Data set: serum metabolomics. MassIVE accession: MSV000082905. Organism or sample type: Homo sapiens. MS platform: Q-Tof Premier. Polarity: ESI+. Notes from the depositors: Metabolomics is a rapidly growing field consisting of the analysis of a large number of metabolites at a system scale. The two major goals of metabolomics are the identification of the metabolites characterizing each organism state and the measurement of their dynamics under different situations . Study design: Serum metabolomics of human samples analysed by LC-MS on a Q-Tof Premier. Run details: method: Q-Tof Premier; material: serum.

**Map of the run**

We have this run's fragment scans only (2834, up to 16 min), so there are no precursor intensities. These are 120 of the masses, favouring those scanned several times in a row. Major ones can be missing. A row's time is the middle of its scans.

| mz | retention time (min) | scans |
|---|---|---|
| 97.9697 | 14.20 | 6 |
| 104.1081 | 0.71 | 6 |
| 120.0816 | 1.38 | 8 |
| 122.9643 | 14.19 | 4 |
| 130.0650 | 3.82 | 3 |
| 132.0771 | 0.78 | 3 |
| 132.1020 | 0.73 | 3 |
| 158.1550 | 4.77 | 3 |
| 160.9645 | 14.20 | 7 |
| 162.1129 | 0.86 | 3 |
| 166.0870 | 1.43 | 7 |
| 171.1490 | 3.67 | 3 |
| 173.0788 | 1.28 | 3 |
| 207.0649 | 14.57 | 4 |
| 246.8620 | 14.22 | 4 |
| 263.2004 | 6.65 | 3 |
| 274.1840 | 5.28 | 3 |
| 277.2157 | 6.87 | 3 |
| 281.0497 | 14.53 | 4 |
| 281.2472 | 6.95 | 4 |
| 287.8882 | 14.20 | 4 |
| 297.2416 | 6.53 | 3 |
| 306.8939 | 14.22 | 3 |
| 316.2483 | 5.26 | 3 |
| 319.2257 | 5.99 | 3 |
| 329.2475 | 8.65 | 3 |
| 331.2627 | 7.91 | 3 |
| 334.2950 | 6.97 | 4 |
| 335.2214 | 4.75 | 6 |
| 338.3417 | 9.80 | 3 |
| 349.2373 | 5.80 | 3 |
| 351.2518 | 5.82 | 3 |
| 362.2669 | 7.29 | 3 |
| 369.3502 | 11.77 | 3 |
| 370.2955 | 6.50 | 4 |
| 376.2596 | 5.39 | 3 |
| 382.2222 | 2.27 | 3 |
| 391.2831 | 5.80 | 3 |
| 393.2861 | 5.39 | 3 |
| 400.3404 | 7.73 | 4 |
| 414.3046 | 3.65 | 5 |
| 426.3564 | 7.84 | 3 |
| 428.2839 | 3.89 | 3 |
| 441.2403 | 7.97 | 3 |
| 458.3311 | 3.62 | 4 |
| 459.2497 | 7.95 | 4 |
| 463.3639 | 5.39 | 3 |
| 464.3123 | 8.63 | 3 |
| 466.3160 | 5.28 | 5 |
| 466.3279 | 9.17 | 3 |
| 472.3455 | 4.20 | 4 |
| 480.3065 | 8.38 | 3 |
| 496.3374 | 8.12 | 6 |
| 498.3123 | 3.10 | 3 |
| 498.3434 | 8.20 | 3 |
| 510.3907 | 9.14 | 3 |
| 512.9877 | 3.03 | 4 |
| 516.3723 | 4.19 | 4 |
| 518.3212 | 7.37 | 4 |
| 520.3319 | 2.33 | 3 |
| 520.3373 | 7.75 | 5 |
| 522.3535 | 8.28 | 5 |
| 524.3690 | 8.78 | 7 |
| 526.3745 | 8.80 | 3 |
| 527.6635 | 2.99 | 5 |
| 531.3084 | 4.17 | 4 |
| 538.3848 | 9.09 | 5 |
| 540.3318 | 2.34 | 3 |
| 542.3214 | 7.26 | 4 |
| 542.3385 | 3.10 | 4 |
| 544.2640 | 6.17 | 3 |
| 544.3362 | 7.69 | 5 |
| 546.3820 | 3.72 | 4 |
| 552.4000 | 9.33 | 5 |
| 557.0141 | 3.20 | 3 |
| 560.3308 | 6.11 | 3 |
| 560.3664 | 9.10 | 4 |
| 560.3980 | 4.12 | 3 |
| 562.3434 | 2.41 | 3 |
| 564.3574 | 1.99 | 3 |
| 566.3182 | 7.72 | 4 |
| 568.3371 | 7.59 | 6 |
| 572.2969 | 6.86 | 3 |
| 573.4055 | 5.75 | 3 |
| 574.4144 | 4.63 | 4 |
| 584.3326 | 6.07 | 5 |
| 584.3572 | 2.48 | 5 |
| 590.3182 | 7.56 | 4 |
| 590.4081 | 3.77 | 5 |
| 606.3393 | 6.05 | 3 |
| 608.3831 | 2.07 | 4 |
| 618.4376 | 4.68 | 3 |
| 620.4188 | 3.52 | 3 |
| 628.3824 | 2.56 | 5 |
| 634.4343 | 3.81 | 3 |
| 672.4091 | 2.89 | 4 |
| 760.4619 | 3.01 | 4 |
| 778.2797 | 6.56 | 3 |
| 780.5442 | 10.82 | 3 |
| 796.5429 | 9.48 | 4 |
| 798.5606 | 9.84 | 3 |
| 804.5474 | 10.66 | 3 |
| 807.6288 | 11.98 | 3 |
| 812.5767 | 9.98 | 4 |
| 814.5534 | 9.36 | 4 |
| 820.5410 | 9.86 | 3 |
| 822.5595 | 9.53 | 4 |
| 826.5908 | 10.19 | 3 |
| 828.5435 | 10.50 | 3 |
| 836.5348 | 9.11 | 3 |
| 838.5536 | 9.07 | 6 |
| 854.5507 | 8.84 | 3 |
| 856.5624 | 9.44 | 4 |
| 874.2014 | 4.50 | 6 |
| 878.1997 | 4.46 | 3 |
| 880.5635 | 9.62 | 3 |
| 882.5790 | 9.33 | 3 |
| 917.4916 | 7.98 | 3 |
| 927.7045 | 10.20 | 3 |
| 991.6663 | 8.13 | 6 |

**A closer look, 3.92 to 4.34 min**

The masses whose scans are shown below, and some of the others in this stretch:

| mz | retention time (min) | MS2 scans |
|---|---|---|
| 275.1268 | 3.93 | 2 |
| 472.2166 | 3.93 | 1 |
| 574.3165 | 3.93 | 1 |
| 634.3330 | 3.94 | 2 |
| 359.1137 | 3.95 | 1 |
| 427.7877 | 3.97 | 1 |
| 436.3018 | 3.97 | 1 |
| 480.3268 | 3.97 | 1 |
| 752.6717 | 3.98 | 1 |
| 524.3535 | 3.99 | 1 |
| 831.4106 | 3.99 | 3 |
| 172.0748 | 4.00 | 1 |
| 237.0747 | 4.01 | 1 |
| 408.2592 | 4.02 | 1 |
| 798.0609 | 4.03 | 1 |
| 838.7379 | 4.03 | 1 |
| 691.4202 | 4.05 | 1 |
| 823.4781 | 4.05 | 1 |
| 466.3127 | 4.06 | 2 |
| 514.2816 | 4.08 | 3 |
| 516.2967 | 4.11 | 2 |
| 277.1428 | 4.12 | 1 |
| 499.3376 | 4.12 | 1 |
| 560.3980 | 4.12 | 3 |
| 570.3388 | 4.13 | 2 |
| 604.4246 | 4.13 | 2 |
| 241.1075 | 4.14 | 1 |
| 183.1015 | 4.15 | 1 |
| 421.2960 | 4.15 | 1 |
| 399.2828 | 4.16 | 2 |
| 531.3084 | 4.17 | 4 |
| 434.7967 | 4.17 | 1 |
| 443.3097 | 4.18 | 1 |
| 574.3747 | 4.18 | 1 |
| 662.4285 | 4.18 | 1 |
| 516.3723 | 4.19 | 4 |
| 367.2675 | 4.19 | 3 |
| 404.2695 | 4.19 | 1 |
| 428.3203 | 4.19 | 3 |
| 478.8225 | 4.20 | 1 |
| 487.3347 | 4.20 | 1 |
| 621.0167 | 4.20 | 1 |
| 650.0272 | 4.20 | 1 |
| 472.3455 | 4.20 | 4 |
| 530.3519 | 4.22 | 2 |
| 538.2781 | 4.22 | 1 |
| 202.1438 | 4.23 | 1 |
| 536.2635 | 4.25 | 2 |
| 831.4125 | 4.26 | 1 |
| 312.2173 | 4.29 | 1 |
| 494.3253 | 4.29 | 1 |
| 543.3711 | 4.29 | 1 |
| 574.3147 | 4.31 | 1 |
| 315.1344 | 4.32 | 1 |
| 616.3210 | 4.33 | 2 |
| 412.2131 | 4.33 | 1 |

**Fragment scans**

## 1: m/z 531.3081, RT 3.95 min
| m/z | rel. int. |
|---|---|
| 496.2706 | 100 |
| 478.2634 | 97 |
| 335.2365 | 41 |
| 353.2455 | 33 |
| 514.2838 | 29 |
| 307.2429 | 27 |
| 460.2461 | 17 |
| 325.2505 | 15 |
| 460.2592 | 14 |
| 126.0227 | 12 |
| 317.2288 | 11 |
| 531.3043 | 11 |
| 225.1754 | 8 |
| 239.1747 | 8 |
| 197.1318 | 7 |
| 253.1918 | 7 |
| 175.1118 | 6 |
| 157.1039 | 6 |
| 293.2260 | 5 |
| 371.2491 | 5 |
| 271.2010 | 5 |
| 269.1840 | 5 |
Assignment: Tentative composition C26H47N2O7S+. Class: Steroids and steroid derivatives.
Peak formulas, by exact mass: 126.0227 C2H8NO3S+ | 157.1039 C9H17S+ | 175.1118 C12H15O+ | 197.1318 C15H17+ | 239.1747 C13H23N2O2+ | 253.1918 C14H25N2O2+ | 271.2010 C14H27N2O3+ | 325.2505 C18H33N2O3+ | 478.2634 C26H40NO5S+ (loss of 2 H2O + NH3) | 514.2838 C26H44NO7S+ (loss of NH3)

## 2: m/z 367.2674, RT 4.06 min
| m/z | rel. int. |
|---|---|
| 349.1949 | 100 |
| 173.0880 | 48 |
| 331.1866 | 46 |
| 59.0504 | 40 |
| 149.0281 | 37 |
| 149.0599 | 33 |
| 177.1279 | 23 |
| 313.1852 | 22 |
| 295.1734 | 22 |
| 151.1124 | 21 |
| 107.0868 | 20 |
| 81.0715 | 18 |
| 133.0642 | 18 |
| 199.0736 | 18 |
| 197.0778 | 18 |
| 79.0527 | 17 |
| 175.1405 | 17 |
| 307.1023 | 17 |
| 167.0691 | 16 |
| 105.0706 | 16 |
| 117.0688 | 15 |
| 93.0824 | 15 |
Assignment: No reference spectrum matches. No confident formula. By mass alone: 107.0868 C8H11+, 105.0706 C8H9+, 81.0715 C6H9+, 59.0504 C3H7O+.

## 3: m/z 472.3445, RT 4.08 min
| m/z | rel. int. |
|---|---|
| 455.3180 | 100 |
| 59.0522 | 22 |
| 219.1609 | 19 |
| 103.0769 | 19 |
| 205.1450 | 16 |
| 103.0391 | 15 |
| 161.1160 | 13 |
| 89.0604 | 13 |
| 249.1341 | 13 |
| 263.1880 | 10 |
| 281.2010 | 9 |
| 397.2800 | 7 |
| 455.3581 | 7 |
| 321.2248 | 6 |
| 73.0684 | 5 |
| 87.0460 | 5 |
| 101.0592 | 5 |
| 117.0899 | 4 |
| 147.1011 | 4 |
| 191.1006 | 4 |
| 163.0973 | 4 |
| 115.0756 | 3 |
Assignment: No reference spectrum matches. No confident formula. By mass alone: 103.0769 C5H11O2+, 103.0391 C4H7O3+, 89.0604 C4H9O2+.

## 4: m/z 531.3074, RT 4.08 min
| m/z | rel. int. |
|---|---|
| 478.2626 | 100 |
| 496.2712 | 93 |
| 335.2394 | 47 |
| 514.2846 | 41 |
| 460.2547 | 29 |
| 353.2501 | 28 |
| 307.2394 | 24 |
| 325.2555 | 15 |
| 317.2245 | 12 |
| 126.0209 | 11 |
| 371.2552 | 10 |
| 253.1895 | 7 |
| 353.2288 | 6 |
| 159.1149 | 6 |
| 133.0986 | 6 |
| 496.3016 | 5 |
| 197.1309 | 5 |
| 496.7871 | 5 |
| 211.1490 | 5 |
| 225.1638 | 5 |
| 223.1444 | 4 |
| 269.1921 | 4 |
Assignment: [M+NH4]+ of C26H43NO7S; best candidate, uncertain: CC(C=CC(=O)NCCS(=O)(=O)O)C1CCC2C3C(O)C(O)C4CC(O)CCC4(C)C3CCC12C. Class: Steroids and steroid derivatives. A better scan would help confirm this.
Structure candidates for C26H43NO7S [M+NH4]+, most likely first: CC(C=CC(=O)NCCS(=O)(=O)O)C1CCC2C3C(O)C(O)C4CC(O)CCC4(C)C3CCC12C, p=0.54 | something else, p=0.46
Peak formulas, by exact mass: 133.0986 C5H13N2O2+ | 159.1149 C7H15N2O2+ | 197.1309 C10H17N2O2+ | 211.1490 C16H19+ | 223.1444 C12H19N2O2+ | 225.1638 C17H21+ | 269.1921 C19H25O+ | 307.2394 C18H31N2O2+ | 460.2547 C26H38NO4S+ | 478.2626 C26H40NO5S+ (loss of 2 H2O + NH3) | 496.2712 C26H42NO6S+ (loss of H2O + NH3) | 514.2846 C26H44NO7S+ (loss of NH3)

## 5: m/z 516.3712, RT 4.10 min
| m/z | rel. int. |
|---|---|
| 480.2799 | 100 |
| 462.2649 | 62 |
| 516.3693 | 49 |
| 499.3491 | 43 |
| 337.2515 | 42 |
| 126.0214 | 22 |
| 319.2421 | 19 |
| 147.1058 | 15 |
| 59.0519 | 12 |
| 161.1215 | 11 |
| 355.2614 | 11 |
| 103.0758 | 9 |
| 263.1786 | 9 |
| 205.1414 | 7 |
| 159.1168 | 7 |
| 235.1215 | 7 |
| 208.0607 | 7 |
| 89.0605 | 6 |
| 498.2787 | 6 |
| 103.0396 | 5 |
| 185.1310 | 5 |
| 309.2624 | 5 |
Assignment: Tentative composition C24H54NO10+. The call may need more than this one scan. Much of the strong signal is not assigned to this ion.

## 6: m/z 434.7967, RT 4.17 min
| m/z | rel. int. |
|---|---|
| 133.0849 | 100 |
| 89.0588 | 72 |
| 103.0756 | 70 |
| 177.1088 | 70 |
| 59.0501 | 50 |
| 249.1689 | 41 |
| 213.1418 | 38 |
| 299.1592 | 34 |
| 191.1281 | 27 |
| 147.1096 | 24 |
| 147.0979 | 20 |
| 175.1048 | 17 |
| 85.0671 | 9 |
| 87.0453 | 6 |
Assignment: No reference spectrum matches. No confident formula. By mass alone: 89.0588 C4H9O2+, 87.0453 C4H7O2+, 59.0501 C3H7O+.

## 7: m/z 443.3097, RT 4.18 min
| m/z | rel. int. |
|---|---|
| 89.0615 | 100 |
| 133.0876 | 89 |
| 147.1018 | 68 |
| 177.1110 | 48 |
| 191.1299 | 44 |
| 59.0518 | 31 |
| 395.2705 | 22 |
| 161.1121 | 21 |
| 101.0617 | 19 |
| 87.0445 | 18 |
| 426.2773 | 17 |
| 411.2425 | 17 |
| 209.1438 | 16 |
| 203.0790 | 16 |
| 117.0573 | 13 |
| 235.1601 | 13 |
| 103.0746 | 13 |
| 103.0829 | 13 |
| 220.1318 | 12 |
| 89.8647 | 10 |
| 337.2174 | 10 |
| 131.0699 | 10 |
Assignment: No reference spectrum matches. Candidate ion formulas, none certain: C23H43N2O6+ 0.16. By mass alone: 89.0615 C4H9O2+, 87.0445 C4H7O2+.

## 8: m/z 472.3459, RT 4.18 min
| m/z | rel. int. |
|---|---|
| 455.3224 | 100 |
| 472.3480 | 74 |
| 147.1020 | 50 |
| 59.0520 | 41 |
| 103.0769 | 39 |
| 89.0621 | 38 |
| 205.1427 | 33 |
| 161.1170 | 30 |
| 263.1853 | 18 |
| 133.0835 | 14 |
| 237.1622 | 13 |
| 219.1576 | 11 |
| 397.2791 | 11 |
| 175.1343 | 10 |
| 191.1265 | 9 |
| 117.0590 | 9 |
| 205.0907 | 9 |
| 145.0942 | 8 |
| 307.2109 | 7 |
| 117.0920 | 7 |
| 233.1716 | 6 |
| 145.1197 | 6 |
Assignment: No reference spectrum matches. No confident formula. Mass differences fit NH3 to 455.3224. By mass alone: 103.0769 C5H11O2+.

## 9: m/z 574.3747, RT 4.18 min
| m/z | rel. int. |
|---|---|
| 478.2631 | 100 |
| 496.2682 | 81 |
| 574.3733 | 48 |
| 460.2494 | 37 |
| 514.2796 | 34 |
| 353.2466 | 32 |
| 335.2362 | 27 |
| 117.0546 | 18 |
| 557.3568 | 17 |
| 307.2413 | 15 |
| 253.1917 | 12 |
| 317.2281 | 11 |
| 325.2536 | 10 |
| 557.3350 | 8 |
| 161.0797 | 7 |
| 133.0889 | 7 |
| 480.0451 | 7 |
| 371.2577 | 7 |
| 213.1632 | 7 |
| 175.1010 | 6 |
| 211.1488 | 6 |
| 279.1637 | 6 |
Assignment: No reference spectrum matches. No confident formula. By mass alone: 117.0546 C5H9O3+.

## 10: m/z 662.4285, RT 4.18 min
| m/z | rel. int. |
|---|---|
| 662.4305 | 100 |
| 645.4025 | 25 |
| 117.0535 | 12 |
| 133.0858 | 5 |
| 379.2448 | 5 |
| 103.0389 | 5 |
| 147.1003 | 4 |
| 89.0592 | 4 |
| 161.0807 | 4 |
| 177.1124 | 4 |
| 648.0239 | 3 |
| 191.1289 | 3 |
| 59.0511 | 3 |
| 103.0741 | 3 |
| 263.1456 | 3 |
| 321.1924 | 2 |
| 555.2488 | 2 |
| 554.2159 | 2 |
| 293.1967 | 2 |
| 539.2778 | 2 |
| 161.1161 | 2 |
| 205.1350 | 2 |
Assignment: Tentative composition C30H64NO14+. The call may need more than this one scan.

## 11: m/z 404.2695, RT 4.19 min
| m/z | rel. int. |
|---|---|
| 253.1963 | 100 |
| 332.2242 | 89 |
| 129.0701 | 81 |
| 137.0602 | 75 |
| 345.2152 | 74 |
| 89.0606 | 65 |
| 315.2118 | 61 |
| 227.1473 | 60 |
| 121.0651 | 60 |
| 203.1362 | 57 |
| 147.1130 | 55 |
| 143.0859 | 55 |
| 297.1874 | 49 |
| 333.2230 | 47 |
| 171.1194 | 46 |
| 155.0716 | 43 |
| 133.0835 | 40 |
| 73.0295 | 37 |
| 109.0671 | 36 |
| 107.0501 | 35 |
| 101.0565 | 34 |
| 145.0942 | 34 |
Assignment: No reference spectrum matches. No confident formula. By mass alone: 147.1130 C6H15N2O2+, 143.0859 C11H11+, 89.0606 C4H9O2+, 73.0295 C3H5O2+.

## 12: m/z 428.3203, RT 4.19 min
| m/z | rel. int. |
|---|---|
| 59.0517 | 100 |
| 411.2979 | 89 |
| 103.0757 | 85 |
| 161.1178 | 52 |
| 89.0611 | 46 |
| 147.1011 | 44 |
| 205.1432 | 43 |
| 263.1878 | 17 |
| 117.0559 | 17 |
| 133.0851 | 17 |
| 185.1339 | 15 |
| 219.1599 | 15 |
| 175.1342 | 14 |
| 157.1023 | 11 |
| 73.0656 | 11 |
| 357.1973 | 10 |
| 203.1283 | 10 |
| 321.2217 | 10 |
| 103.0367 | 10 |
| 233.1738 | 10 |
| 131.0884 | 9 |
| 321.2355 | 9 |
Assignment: C20H46NO8+; most likely C20H42O8 as [M+NH4]+. No structure assigned. A better scan would help confirm this.
Peak formulas, by exact mass: 73.0656 C4H9O+ | 89.0611 C4H9O2+ | 103.0757 C5H11O2+ | 117.0559 C5H9O3+ | 147.1011 C7H15O3+ | 157.1023 C12H13+ | 161.1178 C8H17O3+ | 175.1342 C9H19O3+ | 185.1339 C14H17+ | 203.1283 C10H19O4+ | 205.1432 C10H21O4+ | 219.1599 C11H23O4+ | 233.1738 C12H25O4+ | 411.2979 C20H43O8+ (loss of NH3)

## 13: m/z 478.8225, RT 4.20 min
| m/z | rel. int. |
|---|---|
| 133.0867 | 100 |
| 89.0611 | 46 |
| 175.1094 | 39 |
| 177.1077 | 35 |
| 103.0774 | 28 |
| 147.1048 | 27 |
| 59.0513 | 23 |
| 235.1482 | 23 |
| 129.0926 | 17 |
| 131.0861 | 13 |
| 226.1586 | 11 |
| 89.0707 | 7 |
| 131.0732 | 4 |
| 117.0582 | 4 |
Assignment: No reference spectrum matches. No confident formula. By mass alone: 131.0861 C10H11+, 129.0926 C7H13O2+, 89.0707 C3H9N2O+, 89.0611 C4H9O2+.

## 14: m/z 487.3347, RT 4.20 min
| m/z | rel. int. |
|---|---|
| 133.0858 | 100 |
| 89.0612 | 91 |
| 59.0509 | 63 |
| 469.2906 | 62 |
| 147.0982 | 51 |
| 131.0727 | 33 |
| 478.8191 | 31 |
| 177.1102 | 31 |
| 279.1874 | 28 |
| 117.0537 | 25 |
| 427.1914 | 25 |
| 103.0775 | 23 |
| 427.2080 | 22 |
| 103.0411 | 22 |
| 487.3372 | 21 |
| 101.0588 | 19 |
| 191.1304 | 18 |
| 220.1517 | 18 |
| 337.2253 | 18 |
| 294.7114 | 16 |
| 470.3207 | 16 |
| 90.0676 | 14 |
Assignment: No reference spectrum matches. No confident formula. By mass alone: 89.0612 C4H9O2+.

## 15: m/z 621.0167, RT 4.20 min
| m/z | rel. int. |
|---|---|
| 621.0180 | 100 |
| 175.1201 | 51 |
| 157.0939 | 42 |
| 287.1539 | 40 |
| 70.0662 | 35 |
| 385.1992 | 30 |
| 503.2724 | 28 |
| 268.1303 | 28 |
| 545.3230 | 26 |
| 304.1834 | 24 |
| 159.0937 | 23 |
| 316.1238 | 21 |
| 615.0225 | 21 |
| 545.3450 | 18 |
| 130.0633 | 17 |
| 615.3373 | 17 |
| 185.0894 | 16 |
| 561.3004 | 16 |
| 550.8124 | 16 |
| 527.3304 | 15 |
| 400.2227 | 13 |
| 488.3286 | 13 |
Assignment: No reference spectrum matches. No confident formula. By mass alone: 70.0662 C4H8N+.

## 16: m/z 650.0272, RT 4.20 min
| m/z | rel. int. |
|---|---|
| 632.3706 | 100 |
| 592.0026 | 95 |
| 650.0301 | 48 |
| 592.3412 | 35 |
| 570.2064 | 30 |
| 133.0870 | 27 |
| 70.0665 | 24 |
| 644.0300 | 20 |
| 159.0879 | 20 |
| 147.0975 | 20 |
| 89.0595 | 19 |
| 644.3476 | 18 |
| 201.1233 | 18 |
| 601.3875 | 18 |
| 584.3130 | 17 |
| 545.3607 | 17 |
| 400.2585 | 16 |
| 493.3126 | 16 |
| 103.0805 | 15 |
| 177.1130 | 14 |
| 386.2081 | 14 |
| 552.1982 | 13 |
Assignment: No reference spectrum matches. No confident formula. By mass alone: 89.0595 C4H9O2+, 70.0665 C4H8N+.

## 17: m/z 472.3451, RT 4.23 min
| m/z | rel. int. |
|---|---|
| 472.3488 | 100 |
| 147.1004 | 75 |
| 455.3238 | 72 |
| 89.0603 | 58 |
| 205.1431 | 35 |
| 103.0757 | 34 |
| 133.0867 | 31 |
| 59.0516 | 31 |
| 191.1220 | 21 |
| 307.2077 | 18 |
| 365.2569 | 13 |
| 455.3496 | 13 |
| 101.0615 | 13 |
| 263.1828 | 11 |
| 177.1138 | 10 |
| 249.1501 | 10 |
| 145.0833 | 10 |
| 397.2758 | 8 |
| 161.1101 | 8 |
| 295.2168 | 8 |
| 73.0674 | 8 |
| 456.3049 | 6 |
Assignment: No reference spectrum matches. No confident formula. Mass differences fit NH3 to 455.3238. By mass alone: 101.0615 C5H9O2+, 89.0603 C4H9O2+.

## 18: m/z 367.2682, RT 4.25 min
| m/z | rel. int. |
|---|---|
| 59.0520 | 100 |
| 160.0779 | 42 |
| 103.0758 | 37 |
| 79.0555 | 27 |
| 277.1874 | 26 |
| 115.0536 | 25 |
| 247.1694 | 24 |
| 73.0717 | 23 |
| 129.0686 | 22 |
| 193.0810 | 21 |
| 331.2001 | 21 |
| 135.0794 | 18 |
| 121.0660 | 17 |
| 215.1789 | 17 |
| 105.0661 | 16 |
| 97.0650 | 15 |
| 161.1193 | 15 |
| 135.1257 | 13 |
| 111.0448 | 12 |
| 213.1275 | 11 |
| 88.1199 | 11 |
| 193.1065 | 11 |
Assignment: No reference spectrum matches. No confident formula. By mass alone: 79.0555 C6H7+.

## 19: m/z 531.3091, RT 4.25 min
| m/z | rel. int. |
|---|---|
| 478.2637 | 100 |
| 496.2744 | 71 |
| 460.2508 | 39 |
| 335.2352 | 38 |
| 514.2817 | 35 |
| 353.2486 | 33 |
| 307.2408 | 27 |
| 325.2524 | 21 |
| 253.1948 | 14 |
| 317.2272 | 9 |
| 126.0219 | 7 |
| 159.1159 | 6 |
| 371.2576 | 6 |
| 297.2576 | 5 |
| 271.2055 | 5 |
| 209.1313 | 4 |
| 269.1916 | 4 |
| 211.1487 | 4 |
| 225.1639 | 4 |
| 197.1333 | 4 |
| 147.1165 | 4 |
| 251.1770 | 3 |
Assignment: Composition C26H47N2O7S+; not identified further. Another ion of the same compound would help confirm this.
Peak formulas, by exact mass: 126.0219 C2H8NO3S+ | 209.1313 C8H21N2O2S+ | 211.1487 C16H19+ | 253.1948 C19H25+ | 269.1916 C19H25O+ | 271.2055 C19H27O+ | 478.2637 C26H40NO5S+ (loss of 2 H2O + NH3) | 496.2744 C26H42NO6S+ (loss of H2O + NH3) | 514.2817 C26H44NO7S+ (loss of NH3)

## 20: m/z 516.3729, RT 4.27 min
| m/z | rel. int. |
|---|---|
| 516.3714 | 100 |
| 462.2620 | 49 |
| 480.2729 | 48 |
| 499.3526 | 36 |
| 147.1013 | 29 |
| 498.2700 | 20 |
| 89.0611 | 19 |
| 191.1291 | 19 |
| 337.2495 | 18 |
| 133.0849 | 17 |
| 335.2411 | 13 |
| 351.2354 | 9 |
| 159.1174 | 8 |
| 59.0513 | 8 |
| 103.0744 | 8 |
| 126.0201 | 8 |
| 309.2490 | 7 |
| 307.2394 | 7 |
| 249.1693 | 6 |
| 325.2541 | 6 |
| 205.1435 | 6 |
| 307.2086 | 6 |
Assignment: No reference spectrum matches. No confident formula. Mass differences fit NH3 to 499.3526. By mass alone: 159.1174 C12H15+, 126.0201 C5H4NO3+, 89.0611 C4H9O2+.

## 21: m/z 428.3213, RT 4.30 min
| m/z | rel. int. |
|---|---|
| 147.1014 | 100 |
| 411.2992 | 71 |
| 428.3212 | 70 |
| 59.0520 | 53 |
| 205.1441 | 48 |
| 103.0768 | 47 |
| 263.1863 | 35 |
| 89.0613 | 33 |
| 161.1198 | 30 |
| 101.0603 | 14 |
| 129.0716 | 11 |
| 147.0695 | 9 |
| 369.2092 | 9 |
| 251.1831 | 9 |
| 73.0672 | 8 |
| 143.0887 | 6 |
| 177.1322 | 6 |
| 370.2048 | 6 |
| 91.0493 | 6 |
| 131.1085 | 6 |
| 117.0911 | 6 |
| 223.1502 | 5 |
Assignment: Composition C20H46NO8+; not identified further. Class: Organooxygen compounds.
Peak formulas, by exact mass: 89.0613 C4H9O2+ | 101.0603 C5H9O2+ | 103.0768 C5H11O2+ | 117.0911 C6H13O2+ | 129.0716 C10H9+ | 131.1085 C7H15O2+ | 147.1014 C7H15O3+ | 205.1441 C10H21O4+ | 223.1502 C17H19+ | 411.2992 C20H43O8+ (loss of NH3) | 428.3212 C20H46NO8+ (precursor)

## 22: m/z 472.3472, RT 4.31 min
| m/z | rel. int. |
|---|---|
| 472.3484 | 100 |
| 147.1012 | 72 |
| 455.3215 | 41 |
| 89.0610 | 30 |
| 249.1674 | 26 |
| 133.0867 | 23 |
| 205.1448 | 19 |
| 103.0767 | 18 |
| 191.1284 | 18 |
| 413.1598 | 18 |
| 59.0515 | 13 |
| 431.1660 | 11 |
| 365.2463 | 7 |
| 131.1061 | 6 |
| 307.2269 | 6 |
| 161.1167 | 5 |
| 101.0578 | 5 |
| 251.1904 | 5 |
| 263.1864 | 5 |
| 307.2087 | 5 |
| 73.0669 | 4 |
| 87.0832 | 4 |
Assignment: Tentative composition C22H50NO9+. The call may need more than this one scan.
Structure candidates for C22H46O9 [M+NH4]+, most likely first: CCCCCCOCCOCCOCCOCCOCCOCCOCCOCCO, p=0.10 | CCC(C)CCOCCOCCOCCOCCOCCOCCOCCOCCO, p=0.04 | something else, p=0.86
Peak formulas, by exact mass: 89.0610 C4H9O2+ | 103.0767 C5H11O2+ | 131.1061 C7H15O2+ | 133.0867 C6H13O3+ | 147.1012 C7H15O3+ | 161.1167 C8H17O3+ | 191.1284 C9H19O4+ | 205.1448 C10H21O4+ | 455.3215 C22H47O9+ (loss of NH3) | 472.3484 C22H50NO9+ (precursor)

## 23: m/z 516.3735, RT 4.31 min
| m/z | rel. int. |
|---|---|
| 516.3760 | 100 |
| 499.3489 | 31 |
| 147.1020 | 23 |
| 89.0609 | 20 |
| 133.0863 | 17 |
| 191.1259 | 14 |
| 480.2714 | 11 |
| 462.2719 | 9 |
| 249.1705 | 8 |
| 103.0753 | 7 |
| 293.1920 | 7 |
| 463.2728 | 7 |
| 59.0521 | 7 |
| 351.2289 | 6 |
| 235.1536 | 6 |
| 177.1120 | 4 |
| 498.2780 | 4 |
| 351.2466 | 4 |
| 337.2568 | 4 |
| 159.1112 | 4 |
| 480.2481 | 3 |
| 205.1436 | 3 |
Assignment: Tentative composition C24H54NO10+. The call may need more than this one scan.
Peak formulas, by exact mass: 89.0609 C4H9O2+ | 103.0753 C5H11O2+ | 133.0863 C6H13O3+ | 147.1020 C7H15O3+ | 177.1120 C8H17O4+ | 205.1436 C10H21O4+ | 235.1536 C11H23O5+ | 249.1705 C12H25O5+ | 499.3489 C24H51O10+ (loss of NH3) | 516.3760 C24H54NO10+ (precursor)

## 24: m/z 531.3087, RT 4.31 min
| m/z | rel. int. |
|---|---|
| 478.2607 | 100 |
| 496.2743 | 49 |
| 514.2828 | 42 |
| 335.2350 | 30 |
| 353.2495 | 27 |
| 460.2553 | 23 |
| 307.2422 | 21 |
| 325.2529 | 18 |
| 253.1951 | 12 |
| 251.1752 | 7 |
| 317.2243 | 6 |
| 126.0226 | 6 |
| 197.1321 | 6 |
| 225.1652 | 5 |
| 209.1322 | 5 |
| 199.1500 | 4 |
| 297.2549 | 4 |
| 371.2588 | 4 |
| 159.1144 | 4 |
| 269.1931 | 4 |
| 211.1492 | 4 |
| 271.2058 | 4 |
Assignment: C26H47N2O7S+; most likely C26H43NO7S as [M+NH4]+. No structure assigned.
Structure candidates for C26H43NO7S [M+NH4]+, most likely first: CC(=CCC(=O)NCCS(=O)(=O)O)C1CCC2C3C(O)C(O)C4CC(O)CCC4(C)C3CCC12C (in silico), p=0.16 | CC(CC(O)C(=O)NCCS(=O)(=O)O)C1CCC2C3C(=O)CC4CC(O)CCC4(C)C3CCC12C (in silico), p=0.05 | something else, p=0.79
Peak formulas, by exact mass: 126.0226 C2H8NO3S+ | 197.1321 C15H17+ | 199.1500 C15H19+ | 225.1652 C17H21+ | 251.1752 C14H23N2O2+ | 253.1951 C19H25+ | 297.2549 C17H33N2O2+ | 317.2243 C19H29N2O2+ | 460.2553 C26H38NO4S+ | 478.2607 C26H40NO5S+ (loss of 2 H2O + NH3) | 496.2743 C26H42NO6S+ (loss of H2O + NH3) | 514.2828 C26H44NO7S+ (loss of NH3)

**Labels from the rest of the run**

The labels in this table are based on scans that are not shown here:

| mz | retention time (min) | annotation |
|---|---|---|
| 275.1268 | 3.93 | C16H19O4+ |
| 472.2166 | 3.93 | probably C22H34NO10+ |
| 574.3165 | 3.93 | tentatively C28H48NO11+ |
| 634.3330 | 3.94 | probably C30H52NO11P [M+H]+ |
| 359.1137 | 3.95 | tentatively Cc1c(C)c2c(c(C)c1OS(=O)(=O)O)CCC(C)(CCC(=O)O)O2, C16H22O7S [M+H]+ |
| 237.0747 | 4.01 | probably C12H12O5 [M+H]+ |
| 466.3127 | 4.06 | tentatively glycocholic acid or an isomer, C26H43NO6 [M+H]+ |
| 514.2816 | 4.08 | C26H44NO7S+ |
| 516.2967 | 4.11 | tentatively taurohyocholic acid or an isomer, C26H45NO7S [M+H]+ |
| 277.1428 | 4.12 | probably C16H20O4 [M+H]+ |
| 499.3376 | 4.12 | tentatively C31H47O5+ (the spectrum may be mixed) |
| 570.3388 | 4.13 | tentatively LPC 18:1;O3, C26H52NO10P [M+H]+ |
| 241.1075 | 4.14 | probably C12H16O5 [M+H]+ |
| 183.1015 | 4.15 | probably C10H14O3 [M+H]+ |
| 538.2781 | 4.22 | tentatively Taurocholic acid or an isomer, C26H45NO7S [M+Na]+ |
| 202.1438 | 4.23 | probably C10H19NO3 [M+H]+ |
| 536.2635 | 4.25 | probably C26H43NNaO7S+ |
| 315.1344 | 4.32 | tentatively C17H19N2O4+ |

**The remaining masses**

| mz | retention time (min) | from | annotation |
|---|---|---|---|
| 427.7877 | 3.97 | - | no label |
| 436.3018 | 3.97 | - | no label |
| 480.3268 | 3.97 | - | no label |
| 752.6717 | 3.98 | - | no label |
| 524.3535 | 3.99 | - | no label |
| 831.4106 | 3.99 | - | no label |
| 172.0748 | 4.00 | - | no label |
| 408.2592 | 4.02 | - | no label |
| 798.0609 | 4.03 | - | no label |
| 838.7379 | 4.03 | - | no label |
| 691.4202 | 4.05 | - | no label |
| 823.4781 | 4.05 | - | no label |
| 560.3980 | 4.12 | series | likely a PEG-type polymer or detergent, one of a series with steps of C2H4O |
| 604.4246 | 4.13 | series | likely a PEG-type polymer or detergent, one of a series with steps of C2H4O |
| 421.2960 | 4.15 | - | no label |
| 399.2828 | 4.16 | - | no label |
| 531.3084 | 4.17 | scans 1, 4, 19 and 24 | tentatively CC(C=CC(=O)NCCS(=O)(=O)O)C1CCC2C3C(O)C(O)C4CC(O)CCC4(C)C3CCC12C, C26H43NO7S [M+NH4]+ |
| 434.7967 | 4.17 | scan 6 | no label |
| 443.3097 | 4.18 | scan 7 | no label |
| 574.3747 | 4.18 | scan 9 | no label |
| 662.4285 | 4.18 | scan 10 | tentatively C30H64NO14+ |
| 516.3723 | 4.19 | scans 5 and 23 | tentatively C24H54NO10+ (the spectrum may be mixed), in a PEG-type series, so probably a contaminant |
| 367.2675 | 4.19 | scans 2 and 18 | no label |
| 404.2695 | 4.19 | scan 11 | no label |
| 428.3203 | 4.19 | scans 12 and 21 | probably C20H42O8 [M+NH4]+, in a PEG-type series, so probably a contaminant |
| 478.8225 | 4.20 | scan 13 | no label |
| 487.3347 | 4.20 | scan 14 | no label |
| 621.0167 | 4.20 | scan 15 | no label |
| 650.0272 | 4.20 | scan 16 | no label |
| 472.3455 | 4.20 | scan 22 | tentatively C22H50NO9+, in a PEG-type series, so probably a contaminant |
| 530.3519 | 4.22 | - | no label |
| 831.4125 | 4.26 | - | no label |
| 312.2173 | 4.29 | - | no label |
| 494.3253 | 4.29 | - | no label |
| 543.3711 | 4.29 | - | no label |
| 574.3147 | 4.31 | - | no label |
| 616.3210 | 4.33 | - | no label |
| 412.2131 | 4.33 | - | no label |